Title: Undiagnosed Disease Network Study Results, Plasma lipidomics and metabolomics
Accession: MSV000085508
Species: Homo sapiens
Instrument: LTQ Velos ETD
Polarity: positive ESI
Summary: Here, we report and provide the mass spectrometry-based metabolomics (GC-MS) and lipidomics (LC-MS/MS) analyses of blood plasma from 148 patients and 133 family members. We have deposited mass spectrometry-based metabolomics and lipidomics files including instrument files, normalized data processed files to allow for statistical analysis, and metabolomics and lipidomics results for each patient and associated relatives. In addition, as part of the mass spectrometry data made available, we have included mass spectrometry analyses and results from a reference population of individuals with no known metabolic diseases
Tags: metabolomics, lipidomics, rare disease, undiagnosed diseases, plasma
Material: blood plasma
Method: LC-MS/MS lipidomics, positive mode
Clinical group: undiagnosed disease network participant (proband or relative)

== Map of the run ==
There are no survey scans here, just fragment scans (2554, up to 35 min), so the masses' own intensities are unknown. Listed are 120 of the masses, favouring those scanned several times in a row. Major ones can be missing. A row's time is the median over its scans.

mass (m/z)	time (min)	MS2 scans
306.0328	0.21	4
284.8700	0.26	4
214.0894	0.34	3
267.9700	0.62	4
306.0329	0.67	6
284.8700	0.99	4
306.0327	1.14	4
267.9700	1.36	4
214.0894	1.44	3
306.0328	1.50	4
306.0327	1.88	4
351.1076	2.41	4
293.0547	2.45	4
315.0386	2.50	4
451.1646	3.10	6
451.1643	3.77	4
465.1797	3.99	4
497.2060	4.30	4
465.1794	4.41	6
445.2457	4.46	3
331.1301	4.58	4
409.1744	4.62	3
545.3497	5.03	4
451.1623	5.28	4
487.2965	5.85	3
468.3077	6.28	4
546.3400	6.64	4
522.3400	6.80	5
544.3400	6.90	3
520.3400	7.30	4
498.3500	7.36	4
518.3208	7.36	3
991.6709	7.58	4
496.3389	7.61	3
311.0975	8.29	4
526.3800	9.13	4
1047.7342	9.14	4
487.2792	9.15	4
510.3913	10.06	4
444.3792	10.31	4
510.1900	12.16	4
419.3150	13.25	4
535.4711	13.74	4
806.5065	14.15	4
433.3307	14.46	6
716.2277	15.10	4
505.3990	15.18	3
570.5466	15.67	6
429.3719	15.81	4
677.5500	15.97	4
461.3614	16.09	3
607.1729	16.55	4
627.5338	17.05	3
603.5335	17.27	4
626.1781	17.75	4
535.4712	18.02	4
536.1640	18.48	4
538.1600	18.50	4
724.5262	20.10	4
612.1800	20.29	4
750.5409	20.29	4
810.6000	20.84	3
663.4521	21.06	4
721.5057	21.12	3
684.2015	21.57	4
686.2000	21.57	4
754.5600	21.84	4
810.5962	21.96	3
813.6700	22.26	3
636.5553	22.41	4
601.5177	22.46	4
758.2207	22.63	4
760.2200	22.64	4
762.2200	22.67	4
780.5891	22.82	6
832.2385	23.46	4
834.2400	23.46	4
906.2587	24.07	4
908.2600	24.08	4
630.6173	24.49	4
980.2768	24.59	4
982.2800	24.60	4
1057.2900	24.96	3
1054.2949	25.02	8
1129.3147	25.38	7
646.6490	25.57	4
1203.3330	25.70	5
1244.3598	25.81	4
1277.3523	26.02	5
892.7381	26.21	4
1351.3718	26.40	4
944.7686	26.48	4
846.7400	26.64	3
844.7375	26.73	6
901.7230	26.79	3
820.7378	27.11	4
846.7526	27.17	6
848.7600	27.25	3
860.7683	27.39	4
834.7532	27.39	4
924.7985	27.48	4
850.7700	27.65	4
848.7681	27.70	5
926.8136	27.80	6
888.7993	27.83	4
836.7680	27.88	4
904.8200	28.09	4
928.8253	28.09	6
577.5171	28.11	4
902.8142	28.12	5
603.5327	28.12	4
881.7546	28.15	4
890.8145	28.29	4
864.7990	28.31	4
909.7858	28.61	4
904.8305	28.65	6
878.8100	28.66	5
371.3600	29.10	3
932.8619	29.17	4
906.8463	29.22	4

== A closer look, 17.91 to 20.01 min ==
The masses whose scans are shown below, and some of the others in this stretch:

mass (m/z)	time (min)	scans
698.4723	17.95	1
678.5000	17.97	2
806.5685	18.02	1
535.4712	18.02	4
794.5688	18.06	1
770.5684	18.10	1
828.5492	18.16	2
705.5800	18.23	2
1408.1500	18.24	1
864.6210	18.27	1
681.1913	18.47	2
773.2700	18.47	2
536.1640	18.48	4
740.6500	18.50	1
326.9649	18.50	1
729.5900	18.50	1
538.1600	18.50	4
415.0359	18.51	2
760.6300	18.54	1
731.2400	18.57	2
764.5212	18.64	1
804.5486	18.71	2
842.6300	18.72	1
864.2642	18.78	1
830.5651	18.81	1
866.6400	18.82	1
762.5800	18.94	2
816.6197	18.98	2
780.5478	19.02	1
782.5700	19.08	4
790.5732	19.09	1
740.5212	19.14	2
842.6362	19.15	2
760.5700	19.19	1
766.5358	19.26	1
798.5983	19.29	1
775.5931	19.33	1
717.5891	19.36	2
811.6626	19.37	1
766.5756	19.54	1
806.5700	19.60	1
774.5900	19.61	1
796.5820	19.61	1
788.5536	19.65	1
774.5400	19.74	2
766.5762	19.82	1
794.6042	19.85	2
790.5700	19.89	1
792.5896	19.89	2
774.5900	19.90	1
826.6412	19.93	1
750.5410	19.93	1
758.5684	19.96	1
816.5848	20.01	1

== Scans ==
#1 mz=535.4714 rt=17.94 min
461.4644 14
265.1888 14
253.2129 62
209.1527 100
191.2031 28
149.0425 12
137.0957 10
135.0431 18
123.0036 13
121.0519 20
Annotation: Composition C34H63O4+; not identified further. A better scan would help confirm this.

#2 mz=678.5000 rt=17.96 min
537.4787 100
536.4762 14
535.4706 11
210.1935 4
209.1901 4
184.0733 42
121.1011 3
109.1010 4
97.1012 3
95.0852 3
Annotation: Tentative composition C36H71NO8P+. What was isolated is the M+2 isotope of that ion.

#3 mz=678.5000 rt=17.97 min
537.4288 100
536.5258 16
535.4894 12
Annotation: Likely inorganic or metal-containing ion. A better scan would help confirm this.

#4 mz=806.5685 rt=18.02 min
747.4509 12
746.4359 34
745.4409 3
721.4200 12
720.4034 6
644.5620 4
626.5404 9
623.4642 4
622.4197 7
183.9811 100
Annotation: Tentative composition C46H81NO8P+. A better scan would help confirm this.

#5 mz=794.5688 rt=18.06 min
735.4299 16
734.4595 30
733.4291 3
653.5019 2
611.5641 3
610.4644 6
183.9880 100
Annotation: Tentative composition C45H81NO8P+. A better scan would help confirm this.

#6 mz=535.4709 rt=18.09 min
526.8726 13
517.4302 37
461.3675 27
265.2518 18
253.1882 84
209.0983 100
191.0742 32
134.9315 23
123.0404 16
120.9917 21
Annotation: Tentative composition C34H63O4+. A better scan would help confirm this. Much of the strong signal is not assigned to this ion.

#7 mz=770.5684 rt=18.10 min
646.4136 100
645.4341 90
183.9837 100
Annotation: Tentative composition C43H81NO8P+. A better scan would help confirm this. Much of the strong signal is not assigned to this ion.

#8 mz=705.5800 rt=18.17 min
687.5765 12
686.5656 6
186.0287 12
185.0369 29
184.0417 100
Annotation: Tentative composition C40H82O7P+. A better scan would help confirm this. Much of the strong signal is not assigned to this ion.

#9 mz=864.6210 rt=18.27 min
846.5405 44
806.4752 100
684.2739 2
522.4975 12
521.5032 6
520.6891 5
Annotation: Tentative composition C46H88NO13+. What was isolated is the M+2 isotope of that ion.

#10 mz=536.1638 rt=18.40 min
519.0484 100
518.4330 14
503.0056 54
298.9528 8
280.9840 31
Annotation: Likely siloxane background ion. A better scan would help confirm this.

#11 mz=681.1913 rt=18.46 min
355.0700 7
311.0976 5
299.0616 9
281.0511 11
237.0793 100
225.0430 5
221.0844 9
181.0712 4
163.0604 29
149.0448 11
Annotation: Candidate ion formulas, none certain: C33H33N2O14+ 0.10. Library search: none.

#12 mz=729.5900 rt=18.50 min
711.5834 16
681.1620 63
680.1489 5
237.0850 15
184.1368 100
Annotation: Tentative composition C41H82N2O6P+.
Peak formulas, by exact mass: 711.5834: C41H80N2O5P+

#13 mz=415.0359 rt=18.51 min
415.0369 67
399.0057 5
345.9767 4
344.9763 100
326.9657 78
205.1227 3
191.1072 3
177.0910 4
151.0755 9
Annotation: Likely inorganic or metal-containing ion.

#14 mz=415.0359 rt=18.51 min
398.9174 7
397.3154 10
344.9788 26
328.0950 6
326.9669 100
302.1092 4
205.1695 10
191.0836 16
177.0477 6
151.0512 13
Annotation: Likely inorganic or metal-containing ion. A better scan would help confirm this.

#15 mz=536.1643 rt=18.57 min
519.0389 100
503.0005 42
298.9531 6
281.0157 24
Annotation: Likely siloxane background ion. A better scan would help confirm this.

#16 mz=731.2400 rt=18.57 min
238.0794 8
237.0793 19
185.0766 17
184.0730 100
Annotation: Candidate ion formulas, none certain: C36H40N2NaO13+ 0.13. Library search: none.

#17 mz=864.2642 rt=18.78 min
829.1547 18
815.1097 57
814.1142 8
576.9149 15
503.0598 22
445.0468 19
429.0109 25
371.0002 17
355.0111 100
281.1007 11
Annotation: Likely siloxane background ion. A better scan would help confirm this.

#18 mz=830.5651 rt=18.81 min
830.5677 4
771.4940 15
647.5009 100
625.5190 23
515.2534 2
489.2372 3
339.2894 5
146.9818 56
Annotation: C46H82NNaO8P+; most likely C46H82NO8P as [M+Na]+. No structure assigned. Class: Glycerophospholipids.
Peak formulas, by exact mass: 830.5677: C46H82NNaO8P+ (precursor); 771.4940: C43H73NaO8P+; 339.2894: C21H39O3+; 146.9818: C2H5NaO4P+

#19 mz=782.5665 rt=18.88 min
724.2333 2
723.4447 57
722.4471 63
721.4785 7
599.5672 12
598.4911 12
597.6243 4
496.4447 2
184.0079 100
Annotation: Tentative composition C44H81NO8P+. A better scan would help confirm this.

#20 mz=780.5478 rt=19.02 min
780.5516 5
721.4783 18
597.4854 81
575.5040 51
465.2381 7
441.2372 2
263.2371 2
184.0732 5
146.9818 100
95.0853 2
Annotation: C42H80NNaO8P+; most likely C42H80NO8P as [M+Na]+. No structure assigned. Class: Glycerophospholipids.
Peak formulas, by exact mass: 780.5516: C42H80NNaO8P+ (precursor); 721.4783: C39H71NaO8P+; 575.5040: C37H67O4+; 465.2381: C23H39NaO6P+; 146.9818: C2H5NaO4P+

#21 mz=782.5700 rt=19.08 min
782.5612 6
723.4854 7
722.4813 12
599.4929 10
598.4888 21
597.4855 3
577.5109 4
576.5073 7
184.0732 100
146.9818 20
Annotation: Tentative composition C42H82NNaO8P+. Class: Glycerophospholipids.
Peak formulas, by exact mass: 782.5612: C42H82NNaO8P+ (precursor); 146.9818: C2H5NaO4P+

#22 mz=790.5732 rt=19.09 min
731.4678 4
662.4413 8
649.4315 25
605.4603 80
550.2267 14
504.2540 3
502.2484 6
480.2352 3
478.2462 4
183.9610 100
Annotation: Tentative composition C46H81NO7P+. A better scan would help confirm this. Much of the strong signal is not assigned to this ion.

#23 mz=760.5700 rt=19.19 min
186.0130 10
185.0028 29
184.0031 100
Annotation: Tentative composition C45H78NO8+.

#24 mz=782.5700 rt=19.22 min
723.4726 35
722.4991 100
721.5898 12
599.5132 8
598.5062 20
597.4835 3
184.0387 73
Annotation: Tentative composition C44H81NO8P+. A better scan would help confirm this. Much of the strong signal is not assigned to this ion.

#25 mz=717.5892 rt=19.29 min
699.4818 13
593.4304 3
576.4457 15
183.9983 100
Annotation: Tentative composition C40H82N2O6P+. A better scan would help confirm this. Much of the strong signal is not assigned to this ion.

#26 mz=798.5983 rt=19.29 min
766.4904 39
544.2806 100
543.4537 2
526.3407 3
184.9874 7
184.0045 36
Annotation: Tentative composition C45H85NO8P+. A better scan would help confirm this. Much of the strong signal is not assigned to this ion.

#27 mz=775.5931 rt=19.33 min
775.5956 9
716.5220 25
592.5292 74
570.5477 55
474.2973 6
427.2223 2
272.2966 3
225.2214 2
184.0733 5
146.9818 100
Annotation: Tentative composition C42H84N2O8P+. A better scan would help confirm this.
Peak formulas, by exact mass: 775.5956: C42H84N2O8P+ (precursor); 716.5220: C39H75NO8P+; 592.5292: C37H70NO4+; 474.2973: C24H45NO6P+; 184.0733: C5H15NO4P+

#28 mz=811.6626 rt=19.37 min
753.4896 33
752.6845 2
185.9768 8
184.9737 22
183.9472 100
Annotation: Tentative composition C47H92N2O6P+. A better scan would help confirm this. Much of the strong signal is not assigned to this ion.

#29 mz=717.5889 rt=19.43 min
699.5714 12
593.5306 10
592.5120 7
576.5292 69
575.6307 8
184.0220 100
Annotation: Tentative composition C40H82N2O6P+. A better scan would help confirm this. Much of the strong signal is not assigned to this ion.

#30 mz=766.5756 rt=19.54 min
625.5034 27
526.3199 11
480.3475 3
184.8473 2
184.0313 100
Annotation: Tentative composition C44H81NO7P+. A better scan would help confirm this.

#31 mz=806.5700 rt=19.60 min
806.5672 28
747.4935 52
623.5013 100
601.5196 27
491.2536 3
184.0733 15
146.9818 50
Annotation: Likely the lipid PC 36:3 (C44H82NO8P, [M+Na]+).
Peak formulas, by exact mass: 806.5672: C44H82NNaO8P+ (precursor); 747.4935: C41H73NaO8P+; 146.9818: C2H5NaO4P+

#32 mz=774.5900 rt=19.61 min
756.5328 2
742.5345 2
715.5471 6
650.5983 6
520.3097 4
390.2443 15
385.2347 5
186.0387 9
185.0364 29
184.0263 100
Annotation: Tentative composition C43H83NO8P+. What was isolated is the M+2 isotope of that ion.

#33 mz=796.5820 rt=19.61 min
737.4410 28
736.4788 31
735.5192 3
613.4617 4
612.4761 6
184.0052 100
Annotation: Tentative composition C45H83NO8P+. A better scan would help confirm this. Much of the strong signal is not assigned to this ion.

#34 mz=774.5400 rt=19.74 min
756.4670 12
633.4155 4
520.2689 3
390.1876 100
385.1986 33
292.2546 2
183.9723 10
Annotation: Composition C45H77NO7P+; not identified further. A better scan would help confirm this.

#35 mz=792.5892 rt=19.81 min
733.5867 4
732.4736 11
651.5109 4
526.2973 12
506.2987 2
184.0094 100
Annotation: Tentative composition C46H83NO7P+. Much of the strong signal is not assigned to this ion.

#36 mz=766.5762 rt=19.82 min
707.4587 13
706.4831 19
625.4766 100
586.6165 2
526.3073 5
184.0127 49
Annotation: Tentative composition C44H81NO7P+. A better scan would help confirm this. Much of the strong signal is not assigned to this ion.

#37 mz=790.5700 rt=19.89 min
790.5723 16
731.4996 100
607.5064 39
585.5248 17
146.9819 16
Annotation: C44H82NNaO7P+; most likely C44H82NO7P as [M+Na]+. No structure assigned. Class: Glycerophospholipids.
Peak formulas, by exact mass: 790.5723: C44H82NNaO7P+ (precursor); 731.4996: C41H73NaO7P+; 585.5248: C39H69O3+; 146.9819: C2H5NaO4P+

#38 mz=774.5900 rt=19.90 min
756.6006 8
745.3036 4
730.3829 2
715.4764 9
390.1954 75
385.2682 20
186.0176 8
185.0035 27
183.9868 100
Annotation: Tentative composition C46H80NO8+. A better scan would help confirm this.

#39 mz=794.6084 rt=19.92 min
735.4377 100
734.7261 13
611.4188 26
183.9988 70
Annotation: Tentative composition C46H85NO7P+. A better scan would help confirm this. Much of the strong signal is not assigned to this ion.

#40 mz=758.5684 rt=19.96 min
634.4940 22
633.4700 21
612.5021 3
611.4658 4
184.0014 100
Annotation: Likely the lipid PC 34:2 (C42H80NO8P, [M+H]+).
Peak formulas, by exact mass: 184.0014: C3H7NO6P+

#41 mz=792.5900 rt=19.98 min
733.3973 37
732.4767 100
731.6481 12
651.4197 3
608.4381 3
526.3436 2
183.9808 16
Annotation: Tentative composition C46H83NO7P+. A better scan would help confirm this. Much of the strong signal is not assigned to this ion.

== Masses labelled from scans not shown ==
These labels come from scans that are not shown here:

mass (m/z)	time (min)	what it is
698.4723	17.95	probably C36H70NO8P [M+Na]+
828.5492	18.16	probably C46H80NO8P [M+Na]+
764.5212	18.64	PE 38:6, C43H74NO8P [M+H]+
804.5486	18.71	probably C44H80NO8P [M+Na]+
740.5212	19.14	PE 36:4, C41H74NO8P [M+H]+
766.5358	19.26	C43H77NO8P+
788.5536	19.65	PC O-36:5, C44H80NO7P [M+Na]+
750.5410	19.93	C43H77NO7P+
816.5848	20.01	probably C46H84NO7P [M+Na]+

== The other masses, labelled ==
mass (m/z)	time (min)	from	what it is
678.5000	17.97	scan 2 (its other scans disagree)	perhaps an isotope peak of C36H71NO8P+
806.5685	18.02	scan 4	tentatively C46H81NO8P+
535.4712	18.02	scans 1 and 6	probably C34H63O4+
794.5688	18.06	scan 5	tentatively C45H81NO8P+
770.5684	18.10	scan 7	tentatively C43H81NO8P+ (the spectrum may be mixed)
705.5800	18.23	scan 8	tentatively C40H82O7P+ (the spectrum may be mixed)
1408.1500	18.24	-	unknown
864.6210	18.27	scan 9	perhaps an isotope peak of C46H88NO13+
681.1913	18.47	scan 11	unknown
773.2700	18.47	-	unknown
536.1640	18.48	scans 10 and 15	probably a siloxane background ion
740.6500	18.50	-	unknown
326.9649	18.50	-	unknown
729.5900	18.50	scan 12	tentatively C41H82N2O6P+
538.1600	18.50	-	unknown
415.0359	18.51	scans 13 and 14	probably an inorganic or metal-containing ion
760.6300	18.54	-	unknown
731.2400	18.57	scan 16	unknown
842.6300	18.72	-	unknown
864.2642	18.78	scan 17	probably a siloxane background ion
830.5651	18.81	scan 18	probably C46H82NO8P [M+Na]+
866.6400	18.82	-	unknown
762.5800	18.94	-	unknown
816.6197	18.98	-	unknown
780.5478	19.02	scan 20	probably C42H80NO8P [M+Na]+
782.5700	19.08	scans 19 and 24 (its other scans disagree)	tentatively C44H81NO8P+
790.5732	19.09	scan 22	tentatively C46H81NO7P+ (the spectrum may be mixed)
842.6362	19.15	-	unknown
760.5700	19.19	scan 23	tentatively C45H78NO8+
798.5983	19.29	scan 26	tentatively C45H85NO8P+ (the spectrum may be mixed)
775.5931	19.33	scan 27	tentatively C42H84N2O8P+
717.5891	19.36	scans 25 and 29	tentatively C40H82N2O6P+ (the spectrum may be mixed)
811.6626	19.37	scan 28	tentatively C47H92N2O6P+ (the spectrum may be mixed)
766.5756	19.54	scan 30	tentatively C44H81NO7P+
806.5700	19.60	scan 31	likely PC 36:3, C44H82NO8P [M+Na]+
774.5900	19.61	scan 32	perhaps an isotope peak of C43H83NO8P+
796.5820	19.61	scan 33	tentatively C45H83NO8P+ (the spectrum may be mixed)
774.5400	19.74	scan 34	probably C45H77NO7P+
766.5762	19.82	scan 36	tentatively C44H81NO7P+ (the spectrum may be mixed)
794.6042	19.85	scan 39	tentatively C46H85NO7P+ (the spectrum may be mixed)
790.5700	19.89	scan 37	probably C44H82NO7P [M+Na]+
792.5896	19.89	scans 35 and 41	tentatively C46H83NO7P+ (the spectrum may be mixed)
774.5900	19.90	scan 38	tentatively C46H80NO8+
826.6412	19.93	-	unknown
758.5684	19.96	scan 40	likely PC 34:2, C42H80NO8P [M+H]+